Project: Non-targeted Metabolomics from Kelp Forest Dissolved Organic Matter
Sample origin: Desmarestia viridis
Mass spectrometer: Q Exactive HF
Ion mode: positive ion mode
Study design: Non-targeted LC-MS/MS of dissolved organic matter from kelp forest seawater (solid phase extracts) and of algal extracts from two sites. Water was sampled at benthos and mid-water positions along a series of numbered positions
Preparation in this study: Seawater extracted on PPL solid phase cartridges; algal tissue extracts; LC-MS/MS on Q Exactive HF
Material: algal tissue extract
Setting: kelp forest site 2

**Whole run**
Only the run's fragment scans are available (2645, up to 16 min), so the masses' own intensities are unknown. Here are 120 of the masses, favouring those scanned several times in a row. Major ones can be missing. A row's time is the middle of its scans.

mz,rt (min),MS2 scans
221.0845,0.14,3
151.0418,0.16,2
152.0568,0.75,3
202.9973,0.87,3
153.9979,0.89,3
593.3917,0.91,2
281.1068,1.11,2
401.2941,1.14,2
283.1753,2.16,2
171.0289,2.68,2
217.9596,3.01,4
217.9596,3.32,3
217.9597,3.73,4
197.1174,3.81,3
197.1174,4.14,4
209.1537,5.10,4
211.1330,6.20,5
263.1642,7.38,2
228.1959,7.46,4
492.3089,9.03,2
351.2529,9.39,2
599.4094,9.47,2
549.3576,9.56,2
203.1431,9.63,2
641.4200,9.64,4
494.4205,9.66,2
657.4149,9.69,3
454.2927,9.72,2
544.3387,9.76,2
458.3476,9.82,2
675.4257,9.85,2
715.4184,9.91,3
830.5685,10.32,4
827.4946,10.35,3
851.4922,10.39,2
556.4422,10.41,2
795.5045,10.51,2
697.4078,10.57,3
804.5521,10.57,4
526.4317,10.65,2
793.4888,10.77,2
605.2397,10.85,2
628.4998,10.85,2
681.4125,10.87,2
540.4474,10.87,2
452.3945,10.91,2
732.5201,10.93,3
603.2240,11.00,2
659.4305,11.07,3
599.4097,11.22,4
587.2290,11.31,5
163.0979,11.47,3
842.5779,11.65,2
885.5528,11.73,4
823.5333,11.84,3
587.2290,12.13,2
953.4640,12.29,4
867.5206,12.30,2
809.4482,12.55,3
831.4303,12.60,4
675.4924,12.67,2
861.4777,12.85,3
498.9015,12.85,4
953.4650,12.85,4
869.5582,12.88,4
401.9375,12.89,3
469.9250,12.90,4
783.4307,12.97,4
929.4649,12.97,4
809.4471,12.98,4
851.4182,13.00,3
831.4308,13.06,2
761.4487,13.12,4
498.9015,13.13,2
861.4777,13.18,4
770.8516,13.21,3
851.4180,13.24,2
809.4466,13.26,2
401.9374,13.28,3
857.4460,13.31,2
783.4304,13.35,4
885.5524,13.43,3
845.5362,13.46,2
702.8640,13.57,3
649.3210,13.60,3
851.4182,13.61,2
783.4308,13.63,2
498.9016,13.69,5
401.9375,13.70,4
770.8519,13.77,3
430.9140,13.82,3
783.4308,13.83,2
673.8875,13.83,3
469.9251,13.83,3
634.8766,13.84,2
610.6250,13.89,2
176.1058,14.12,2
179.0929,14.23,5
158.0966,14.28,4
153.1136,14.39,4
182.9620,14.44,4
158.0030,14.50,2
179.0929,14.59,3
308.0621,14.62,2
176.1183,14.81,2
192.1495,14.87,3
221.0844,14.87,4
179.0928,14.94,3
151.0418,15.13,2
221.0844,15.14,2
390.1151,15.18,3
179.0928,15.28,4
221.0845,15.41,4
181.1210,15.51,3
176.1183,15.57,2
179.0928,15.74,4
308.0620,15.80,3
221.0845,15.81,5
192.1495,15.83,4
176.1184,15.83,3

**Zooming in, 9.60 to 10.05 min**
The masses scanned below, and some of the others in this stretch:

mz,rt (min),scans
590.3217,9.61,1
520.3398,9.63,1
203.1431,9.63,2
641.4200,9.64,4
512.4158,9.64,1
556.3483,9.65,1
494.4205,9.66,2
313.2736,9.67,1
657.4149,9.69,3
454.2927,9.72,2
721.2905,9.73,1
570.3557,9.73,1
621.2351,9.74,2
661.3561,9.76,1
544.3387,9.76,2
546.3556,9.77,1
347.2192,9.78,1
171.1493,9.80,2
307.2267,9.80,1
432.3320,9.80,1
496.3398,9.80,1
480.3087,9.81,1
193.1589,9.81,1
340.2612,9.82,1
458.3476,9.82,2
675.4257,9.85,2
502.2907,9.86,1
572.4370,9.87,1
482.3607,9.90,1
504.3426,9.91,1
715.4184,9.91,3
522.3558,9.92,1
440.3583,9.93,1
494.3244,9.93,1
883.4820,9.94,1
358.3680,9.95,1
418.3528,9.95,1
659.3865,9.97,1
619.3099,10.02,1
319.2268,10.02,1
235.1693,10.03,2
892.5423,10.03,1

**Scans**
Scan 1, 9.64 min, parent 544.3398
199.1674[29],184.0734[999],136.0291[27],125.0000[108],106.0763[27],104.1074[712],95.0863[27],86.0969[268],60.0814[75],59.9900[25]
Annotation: lysophosphatidylcholine; LPC 20:4; C28H50NO7P; [M+H]+.
Peak formulas, by exact mass:
m/z 184.0734 C5H15NO4P+
m/z 125.0000 C2H6O4P+
m/z 104.1074 C5H14NO+
m/z 86.0969 C5H12N+
m/z 60.0814 C3H10N+

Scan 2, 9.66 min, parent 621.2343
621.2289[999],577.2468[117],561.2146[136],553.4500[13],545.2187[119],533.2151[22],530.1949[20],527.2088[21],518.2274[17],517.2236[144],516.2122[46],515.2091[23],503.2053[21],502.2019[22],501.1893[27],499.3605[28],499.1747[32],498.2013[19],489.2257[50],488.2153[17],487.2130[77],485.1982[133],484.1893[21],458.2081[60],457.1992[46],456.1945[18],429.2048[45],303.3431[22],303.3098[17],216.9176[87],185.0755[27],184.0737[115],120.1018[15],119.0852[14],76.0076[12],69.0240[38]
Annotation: Neutral losses: CO2 to 577.2468, C2H4O2 to 561.2146.

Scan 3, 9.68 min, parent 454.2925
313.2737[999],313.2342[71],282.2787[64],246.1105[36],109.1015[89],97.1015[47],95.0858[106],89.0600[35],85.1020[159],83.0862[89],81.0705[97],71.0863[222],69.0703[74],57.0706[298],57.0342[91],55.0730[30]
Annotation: Fragments are those of a lysophosphatidylethanolamine. Mass fits LPE 16:0, C21H44NO7P, as [M+H]+.
Peak formulas, by exact mass:
m/z 109.1015 C8H13+
m/z 97.1015 C7H13+
m/z 95.0858 C7H11+
m/z 85.1020 C6H13+
m/z 83.0862 C6H11+
m/z 81.0705 C6H9+
m/z 71.0863 C5H11+
m/z 69.0703 C5H9+
m/z 57.0706 C4H9+
m/z 57.0342 C3H5O+

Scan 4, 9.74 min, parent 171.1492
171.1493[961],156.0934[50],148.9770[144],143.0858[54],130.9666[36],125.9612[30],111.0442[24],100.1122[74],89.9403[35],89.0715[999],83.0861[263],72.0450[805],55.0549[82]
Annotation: C9H19N2O+; most likely C9H18N2O as [M+H]+. No structure assigned. (p = 0.89).
Ranked candidates for C9H18N2O [M+H]+:
3-Cyclohexyl-1,1-dimethylurea, CN(C)C(=O)NC1CCCCC1: 0.14
something else: 0.86
Peak formulas, by exact mass:
m/z 171.1493 precursor
m/z 100.1122 C6H14N+ (loss of C3H5NO)
m/z 89.0715 C3H9N2O+ (loss of C6H10)
m/z 83.0861 C6H11+ (loss of C3H8N2O)
m/z 72.0450 C3H6NO+ (loss of C6H13N)
m/z 55.0549 C4H7+

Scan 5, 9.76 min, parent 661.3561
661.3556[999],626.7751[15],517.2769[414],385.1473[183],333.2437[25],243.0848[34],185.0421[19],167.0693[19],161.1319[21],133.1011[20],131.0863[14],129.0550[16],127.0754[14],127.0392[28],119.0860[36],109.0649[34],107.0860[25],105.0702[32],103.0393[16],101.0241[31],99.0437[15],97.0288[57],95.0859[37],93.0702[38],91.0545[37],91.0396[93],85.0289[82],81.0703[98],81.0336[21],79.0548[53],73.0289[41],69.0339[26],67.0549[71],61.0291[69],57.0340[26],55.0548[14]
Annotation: By mass alone: 127.0392 C6H7O3+, 119.0860 C9H11+, 109.0649 C7H9O+, 107.0860 C8H11+, 105.0702 C8H9+, 101.0241 C4H5O3+, 97.0288 C5H5O2+, 95.0859 C7H11+, 93.0702 C7H9+, 91.0545 C7H7+, 91.0396 C3H7O3+, 85.0289 C4H5O2+, 81.0703 C6H9+, 81.0336 C5H5O+, 79.0548 C6H7+, 73.0289 C3H5O2+, 69.0339 C4H5O+, 67.0549 C5H7+, 57.0340 C3H5O+.

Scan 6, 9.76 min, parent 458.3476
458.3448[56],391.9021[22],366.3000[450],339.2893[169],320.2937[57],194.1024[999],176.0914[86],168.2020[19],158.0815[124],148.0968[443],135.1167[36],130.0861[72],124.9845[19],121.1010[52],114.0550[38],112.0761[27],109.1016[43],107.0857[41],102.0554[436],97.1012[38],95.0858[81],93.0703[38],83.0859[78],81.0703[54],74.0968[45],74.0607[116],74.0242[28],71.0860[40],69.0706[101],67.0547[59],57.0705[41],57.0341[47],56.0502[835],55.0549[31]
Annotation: C25H48NO6+; most likely C25H47NO6 as [M+H]+. No structure assigned. (p = 0.85).
Peak formulas, by exact mass:
m/z 458.3448 precursor
m/z 194.1024 C7H16NO5+
m/z 176.0914 C7H14NO4+
m/z 158.0815 C7H12NO3+
m/z 148.0968 C6H14NO3+
m/z 130.0861 C6H12NO2+
m/z 121.1010 C9H13+
m/z 109.1016 C8H13+
m/z 107.0857 C8H11+
m/z 102.0554 C4H8NO2+
m/z 95.0858 C7H11+
m/z 83.0859 C6H11+
m/z 81.0703 C6H9+
m/z 74.0968 C4H12N+
m/z 74.0607 C3H8NO+
m/z 71.0860 C5H11+
m/z 69.0706 C5H9+
m/z 67.0547 C5H7+
m/z 57.0705 C4H9+
m/z 57.0341 C3H5O+
m/z 56.0502 C3H6N+

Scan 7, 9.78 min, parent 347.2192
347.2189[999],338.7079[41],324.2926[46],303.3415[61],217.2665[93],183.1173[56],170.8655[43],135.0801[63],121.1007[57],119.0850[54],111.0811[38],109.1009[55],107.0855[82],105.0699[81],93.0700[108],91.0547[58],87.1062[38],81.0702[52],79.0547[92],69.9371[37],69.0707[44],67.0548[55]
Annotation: Ion formula probably C19H32NaO4+. Another ion of the same compound would help confirm this. (p = 0.84).
Peak formulas, by exact mass:
m/z 347.2189 precursor
m/z 183.1173 C14H15+
m/z 135.0801 C9H11O+
m/z 121.1007 C9H13+
m/z 119.0850 C9H11+
m/z 111.0811 C7H11O+
m/z 109.1009 C8H13+
m/z 107.0855 C8H11+
m/z 105.0699 C8H9+
m/z 93.0700 C7H9+
m/z 91.0547 C7H7+
m/z 81.0702 C6H9+
m/z 79.0547 C6H7+
m/z 69.0707 C5H9+
m/z 67.0548 C5H7+

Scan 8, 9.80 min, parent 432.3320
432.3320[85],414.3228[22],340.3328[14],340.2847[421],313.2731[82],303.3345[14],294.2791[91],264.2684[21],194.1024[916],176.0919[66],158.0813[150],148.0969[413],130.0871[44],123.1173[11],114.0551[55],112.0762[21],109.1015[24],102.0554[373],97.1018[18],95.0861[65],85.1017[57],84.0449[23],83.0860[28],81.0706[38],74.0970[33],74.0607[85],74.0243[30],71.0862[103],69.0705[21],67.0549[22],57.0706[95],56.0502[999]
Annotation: Ion formula probably C23H46NO6+. (p = 0.80).
Peak formulas, by exact mass:
m/z 432.3320 precursor
m/z 194.1024 C7H16NO5+
m/z 176.0919 C7H14NO4+
m/z 158.0813 C7H12NO3+
m/z 148.0969 C6H14NO3+
m/z 130.0871 C6H12NO2+
m/z 114.0551 C5H8NO2+
m/z 102.0554 C4H8NO2+
m/z 95.0861 C7H11+
m/z 85.1017 C6H13+
m/z 74.0607 C3H8NO+
m/z 71.0862 C5H11+
m/z 57.0706 C4H9+
m/z 56.0502 C3H6N+

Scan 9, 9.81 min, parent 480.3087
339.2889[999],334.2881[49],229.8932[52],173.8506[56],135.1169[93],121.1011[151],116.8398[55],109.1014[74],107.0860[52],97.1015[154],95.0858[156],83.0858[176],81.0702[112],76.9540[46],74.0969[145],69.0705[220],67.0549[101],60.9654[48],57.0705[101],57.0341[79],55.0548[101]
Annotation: [M+H]+ of LPE 18:1, C23H46NO7P (rule-based lipid annotation).
Peak formulas, by exact mass:
m/z 135.1169 C10H15+
m/z 121.1011 C9H13+
m/z 109.1014 C8H13+
m/z 107.0860 C8H11+
m/z 97.1015 C7H13+
m/z 95.0858 C7H11+
m/z 83.0858 C6H11+
m/z 81.0702 C6H9+
m/z 74.0969 C4H12N+
m/z 69.0705 C5H9+
m/z 67.0549 C5H7+
m/z 57.0705 C4H9+
m/z 57.0341 C3H5O+
m/z 55.0548 C4H7+

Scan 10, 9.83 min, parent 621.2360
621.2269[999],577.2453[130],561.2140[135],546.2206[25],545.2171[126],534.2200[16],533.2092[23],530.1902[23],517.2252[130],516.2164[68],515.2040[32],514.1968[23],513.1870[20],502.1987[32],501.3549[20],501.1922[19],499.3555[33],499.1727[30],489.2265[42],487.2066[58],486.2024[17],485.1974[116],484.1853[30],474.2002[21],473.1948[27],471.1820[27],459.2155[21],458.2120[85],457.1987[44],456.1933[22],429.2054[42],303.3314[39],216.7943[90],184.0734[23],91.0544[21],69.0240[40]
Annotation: By mass alone: 91.0544 C7H7+. Possible markers: 91.0544 (benzyl or tropylium).

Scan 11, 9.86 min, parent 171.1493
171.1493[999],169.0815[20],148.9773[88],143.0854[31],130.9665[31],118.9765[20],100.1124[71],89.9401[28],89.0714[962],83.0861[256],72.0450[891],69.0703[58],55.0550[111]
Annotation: C9H19N2O+; most likely C9H18N2O as [M+H]+. No structure assigned. (p = 0.90).
Ranked candidates for C9H18N2O [M+H]+:
3-Cyclohexyl-1,1-dimethylurea, CN(C)C(=O)NC1CCCCC1: 0.14
something else: 0.86
Peak formulas, by exact mass:
m/z 171.1493 precursor
m/z 100.1124 C6H14N+ (loss of C3H5NO)
m/z 89.0714 C3H9N2O+ (loss of C6H10)
m/z 83.0861 C6H11+ (loss of C3H8N2O)
m/z 72.0450 C3H6NO+ (loss of C6H13N)
m/z 69.0703 C5H9+
m/z 55.0550 C4H7+

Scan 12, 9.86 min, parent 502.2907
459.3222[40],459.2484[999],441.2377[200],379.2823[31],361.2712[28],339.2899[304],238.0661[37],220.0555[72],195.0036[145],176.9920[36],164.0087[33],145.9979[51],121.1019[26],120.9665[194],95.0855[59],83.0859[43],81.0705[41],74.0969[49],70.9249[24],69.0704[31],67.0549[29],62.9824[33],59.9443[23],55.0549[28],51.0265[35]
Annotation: Elutes with scan 9, and together they fit one molecule, C23H46NO7P, as [M+H]+ there and [M+Na]+ here. That would make the ion C23H46NNaO7P+.

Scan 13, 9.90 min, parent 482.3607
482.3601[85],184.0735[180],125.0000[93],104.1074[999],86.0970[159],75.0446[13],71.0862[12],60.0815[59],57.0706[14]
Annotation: LPC O-16:0, C24H52NO6P, [M+H]+ (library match).
Peak formulas, by exact mass:
m/z 482.3601 precursor
m/z 184.0735 C5H15NO4P+
m/z 125.0000 C2H6O4P+
m/z 104.1074 C5H14NO+
m/z 86.0970 C5H12N+
m/z 75.0446 C3H7O2+
m/z 71.0862 C5H11+
m/z 60.0815 C3H10N+
m/z 57.0706 C4H9+

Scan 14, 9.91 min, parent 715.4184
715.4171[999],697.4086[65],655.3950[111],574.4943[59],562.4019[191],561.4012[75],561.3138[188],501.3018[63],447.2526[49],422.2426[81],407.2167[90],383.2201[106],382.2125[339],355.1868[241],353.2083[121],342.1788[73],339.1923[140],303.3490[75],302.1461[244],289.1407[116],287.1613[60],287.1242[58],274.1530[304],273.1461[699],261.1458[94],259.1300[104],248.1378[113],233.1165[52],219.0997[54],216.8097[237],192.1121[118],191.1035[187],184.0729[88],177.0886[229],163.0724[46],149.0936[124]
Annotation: Ion formula C42H60NaO8+; adduct and structure open. This scan alone may not settle the call.

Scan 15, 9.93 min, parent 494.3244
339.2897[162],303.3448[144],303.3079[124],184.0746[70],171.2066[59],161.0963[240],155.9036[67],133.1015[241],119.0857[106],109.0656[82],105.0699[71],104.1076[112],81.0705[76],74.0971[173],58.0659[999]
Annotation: By mass alone: 161.0963 C11H13O+, 133.1015 C10H13+, 119.0857 C9H11+, 109.0656 C7H9O+, 105.0699 C8H9+, 104.1076 C5H14NO+, 81.0705 C6H9+, 74.0971 C4H12N+.

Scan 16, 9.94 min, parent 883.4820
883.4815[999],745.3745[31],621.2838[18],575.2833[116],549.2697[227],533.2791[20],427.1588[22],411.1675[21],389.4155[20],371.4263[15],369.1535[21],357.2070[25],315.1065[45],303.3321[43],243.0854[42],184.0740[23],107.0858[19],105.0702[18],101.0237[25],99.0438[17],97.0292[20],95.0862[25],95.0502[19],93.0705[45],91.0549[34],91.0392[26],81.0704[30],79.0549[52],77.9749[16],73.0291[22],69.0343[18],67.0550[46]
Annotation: By mass alone: 107.0858 C8H11+, 105.0702 C8H9+, 101.0237 C4H5O3+, 97.0292 C5H5O2+, 95.0862 C7H11+, 93.0705 C7H9+, 91.0549 C7H7+, 91.0392 C3H7O3+, 81.0704 C6H9+, 79.0549 C6H7+, 73.0291 C3H5O2+.

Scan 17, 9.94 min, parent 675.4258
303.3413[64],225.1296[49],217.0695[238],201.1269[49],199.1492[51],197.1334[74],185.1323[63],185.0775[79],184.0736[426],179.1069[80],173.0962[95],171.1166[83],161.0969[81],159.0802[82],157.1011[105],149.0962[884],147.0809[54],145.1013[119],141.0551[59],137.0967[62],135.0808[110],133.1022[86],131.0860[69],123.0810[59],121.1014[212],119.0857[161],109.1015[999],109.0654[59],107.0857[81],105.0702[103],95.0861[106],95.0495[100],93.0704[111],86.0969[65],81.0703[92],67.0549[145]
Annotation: Level 4: C42H58O7 | [M+H]+.
Peak formulas, by exact mass:
m/z 199.1492 C15H19+
m/z 197.1334 C15H17+
m/z 185.1323 C14H17+
m/z 179.1069 C11H15O2+
m/z 173.0962 C12H13O+
m/z 171.1166 C13H15+
m/z 161.0969 C11H13O+
m/z 159.0802 C11H11O+
m/z 157.1011 C12H13+
m/z 149.0962 C10H13O+
m/z 147.0809 C10H11O+
m/z 145.1013 C11H13+
m/z 141.0551 C7H9O3+
m/z 137.0967 C9H13O+
m/z 135.0808 C9H11O+
m/z 133.1022 C10H13+
m/z 131.0860 C10H11+
m/z 123.0810 C8H11O+
m/z 121.1014 C9H13+
m/z 119.0857 C9H11+
m/z 109.1015 C8H13+
m/z 109.0654 C7H9O+
m/z 107.0857 C8H11+
m/z 105.0702 C8H9+
m/z 95.0861 C7H11+
m/z 95.0495 C6H7O+
m/z 93.0704 C7H9+
m/z 81.0703 C6H9+
m/z 67.0549 C5H7+

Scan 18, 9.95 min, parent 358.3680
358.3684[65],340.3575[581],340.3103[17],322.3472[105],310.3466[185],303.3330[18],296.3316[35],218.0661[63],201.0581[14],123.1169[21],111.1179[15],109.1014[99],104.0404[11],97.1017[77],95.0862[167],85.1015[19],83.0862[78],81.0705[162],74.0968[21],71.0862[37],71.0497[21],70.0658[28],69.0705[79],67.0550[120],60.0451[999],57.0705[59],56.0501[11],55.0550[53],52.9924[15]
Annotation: C22H48NO2+; most likely C22H47NO2 as [M+H]+. No structure assigned. (p = 0.99).
Peak formulas, by exact mass:
m/z 358.3684 precursor
m/z 322.3472 C22H44N+ (loss of 2 H2O)
m/z 109.1014 C8H13+
m/z 97.1017 C7H13+
m/z 95.0862 C7H11+
m/z 83.0862 C6H11+
m/z 81.0705 C6H9+
m/z 69.0705 C5H9+
m/z 67.0550 C5H7+
m/z 60.0451 C2H6NO+
m/z 57.0705 C4H9+
m/z 55.0550 C4H7+

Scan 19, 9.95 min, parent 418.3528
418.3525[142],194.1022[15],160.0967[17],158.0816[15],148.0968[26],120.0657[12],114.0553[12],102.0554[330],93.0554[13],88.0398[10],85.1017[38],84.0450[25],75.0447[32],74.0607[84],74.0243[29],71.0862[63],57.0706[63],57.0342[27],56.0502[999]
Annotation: Ion formula probably C23H48NO5+. (p = 0.65).
Peak formulas, by exact mass:
m/z 418.3525 precursor
m/z 102.0554 C4H8NO2+
m/z 74.0607 C3H8NO+
m/z 71.0862 C5H11+
m/z 57.0706 C4H9+
m/z 56.0502 C3H6N+

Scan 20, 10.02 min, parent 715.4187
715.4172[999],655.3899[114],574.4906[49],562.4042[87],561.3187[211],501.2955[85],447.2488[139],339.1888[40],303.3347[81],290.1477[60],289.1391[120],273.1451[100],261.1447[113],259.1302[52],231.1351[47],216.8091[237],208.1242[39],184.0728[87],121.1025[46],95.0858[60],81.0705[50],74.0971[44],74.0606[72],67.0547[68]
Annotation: By mass alone: 95.0858 C7H11+, 81.0705 C6H9+, 74.0971 C4H12N+, 74.0606 C3H8NO+, 67.0547 C5H7+.

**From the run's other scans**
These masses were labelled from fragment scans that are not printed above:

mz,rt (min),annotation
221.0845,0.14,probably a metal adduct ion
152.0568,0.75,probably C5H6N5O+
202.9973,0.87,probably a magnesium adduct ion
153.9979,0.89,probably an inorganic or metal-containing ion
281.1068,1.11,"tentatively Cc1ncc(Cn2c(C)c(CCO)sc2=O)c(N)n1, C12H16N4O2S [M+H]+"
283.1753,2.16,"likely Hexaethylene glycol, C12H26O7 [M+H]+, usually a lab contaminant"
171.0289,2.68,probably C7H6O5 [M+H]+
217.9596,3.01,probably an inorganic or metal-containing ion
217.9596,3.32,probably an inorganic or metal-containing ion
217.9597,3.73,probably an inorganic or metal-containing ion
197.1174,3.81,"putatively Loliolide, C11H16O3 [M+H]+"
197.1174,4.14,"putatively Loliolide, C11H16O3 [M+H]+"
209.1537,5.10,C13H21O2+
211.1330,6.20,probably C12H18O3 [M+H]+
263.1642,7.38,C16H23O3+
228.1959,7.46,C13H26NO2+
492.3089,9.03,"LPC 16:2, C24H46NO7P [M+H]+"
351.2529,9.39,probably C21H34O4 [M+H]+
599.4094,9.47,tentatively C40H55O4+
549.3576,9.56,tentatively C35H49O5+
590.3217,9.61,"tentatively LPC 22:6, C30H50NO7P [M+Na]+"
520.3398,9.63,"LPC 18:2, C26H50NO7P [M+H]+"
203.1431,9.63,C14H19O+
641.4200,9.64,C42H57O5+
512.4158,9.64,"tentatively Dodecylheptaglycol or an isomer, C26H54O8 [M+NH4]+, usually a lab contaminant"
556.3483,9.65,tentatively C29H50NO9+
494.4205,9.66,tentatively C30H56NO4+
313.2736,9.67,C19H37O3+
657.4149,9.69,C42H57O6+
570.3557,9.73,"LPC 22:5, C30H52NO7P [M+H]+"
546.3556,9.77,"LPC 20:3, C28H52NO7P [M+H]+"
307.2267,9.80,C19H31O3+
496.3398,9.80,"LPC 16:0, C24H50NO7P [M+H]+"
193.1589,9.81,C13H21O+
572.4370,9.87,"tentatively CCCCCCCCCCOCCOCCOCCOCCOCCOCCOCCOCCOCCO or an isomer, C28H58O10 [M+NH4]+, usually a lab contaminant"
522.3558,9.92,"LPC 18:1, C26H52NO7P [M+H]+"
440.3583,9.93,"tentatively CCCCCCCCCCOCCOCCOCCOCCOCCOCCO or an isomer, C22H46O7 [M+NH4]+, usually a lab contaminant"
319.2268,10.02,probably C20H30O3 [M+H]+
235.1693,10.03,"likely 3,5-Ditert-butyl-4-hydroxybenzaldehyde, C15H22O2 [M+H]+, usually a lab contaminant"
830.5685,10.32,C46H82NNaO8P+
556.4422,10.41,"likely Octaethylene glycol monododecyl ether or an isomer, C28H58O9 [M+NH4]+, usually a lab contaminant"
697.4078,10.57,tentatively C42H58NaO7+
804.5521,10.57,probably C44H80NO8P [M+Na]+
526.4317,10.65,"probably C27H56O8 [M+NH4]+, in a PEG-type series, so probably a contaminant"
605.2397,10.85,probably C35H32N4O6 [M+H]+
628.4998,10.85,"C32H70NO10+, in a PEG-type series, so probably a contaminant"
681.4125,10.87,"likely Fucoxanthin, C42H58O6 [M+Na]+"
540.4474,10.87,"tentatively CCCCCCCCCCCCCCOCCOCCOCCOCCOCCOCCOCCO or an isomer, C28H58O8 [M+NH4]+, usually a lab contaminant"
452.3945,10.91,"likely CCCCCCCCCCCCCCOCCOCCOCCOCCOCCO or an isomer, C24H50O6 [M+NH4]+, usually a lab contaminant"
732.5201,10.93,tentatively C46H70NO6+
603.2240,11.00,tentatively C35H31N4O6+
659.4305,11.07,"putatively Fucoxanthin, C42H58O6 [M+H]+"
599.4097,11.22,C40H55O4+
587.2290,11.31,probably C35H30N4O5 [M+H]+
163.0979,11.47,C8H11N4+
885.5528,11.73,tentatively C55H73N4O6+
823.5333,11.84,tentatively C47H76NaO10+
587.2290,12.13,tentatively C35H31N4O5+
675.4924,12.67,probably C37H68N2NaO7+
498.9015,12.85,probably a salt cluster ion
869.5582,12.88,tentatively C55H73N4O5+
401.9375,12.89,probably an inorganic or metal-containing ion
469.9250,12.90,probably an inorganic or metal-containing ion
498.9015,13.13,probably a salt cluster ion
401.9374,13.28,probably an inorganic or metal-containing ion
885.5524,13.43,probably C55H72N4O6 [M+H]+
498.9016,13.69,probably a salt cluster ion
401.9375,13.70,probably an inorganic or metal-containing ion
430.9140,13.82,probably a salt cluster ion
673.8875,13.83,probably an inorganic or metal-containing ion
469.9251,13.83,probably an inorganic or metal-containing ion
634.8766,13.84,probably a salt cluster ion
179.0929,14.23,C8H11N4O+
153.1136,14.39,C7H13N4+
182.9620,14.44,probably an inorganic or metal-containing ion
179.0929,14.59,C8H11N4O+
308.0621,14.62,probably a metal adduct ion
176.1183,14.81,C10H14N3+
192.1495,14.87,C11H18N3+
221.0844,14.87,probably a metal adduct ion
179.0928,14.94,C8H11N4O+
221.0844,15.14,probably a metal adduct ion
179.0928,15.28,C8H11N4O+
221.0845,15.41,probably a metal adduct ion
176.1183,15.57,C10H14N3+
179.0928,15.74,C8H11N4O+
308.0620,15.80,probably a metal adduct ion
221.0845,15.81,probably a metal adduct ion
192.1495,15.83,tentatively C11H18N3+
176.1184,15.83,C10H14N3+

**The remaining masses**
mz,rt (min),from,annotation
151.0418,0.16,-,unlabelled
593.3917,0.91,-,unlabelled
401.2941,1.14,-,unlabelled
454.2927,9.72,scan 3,"LPE 16:0, C21H44NO7P [M+H]+"
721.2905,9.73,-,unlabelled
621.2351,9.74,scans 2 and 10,unlabelled
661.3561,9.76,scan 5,unlabelled
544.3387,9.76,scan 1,"LPC 20:4, C28H50NO7P [M+H]+"
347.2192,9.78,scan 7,tentatively C19H32NaO4+
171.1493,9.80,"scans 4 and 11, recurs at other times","probably C9H18N2O [M+H]+ (perhaps background, or a peak's tail)"
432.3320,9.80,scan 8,tentatively C23H46NO6+
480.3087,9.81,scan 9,"LPE 18:1, C23H46NO7P [M+H]+"
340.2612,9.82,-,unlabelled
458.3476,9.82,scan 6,probably C25H47NO6 [M+H]+
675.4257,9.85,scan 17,probably C42H58O7 [M+H]+
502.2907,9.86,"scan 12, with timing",probably [M+Na]+ of the molecule that gives 480.3087 (LPE 18:1)
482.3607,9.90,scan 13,"putatively LPC O-16:0, C24H52NO6P [M+H]+"
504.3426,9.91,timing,probably [M+Na]+ of the molecule that gives 482.3607 (putatively LPC O-16:0)
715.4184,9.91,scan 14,probably C42H60NaO8+
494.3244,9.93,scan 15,unlabelled
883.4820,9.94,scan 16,unlabelled
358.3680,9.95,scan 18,probably C22H47NO2 [M+H]+
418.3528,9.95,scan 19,tentatively C23H48NO5+
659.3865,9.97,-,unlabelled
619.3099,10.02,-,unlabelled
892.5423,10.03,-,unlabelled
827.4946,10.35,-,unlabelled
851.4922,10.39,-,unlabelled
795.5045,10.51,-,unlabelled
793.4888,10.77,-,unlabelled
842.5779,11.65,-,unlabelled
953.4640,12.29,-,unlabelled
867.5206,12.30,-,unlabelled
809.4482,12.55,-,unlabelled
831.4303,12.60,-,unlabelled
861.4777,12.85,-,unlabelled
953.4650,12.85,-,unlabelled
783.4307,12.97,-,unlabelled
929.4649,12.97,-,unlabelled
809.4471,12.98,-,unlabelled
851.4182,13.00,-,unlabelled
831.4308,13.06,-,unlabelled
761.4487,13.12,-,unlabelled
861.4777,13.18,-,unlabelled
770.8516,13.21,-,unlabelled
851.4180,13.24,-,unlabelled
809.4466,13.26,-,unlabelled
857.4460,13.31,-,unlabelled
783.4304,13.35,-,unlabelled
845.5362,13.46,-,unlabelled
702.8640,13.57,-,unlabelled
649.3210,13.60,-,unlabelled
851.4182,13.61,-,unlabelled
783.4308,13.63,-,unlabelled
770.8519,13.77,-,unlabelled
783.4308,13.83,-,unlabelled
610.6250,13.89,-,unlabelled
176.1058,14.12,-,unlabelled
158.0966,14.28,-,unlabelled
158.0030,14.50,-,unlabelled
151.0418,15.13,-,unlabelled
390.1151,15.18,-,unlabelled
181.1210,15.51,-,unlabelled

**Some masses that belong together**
- At 9.81 min, 2 masses probably come from one molecule, LPE 18:1 (C23H46NO7P): 480.3087 [M+H]+ and 502.2907 [M+Na]+.
- At 9.90 min, 2 masses probably come from one molecule, putatively LPC O-16:0 (C24H52NO6P): 482.3607 [M+H]+ and 504.3426 [M+Na]+.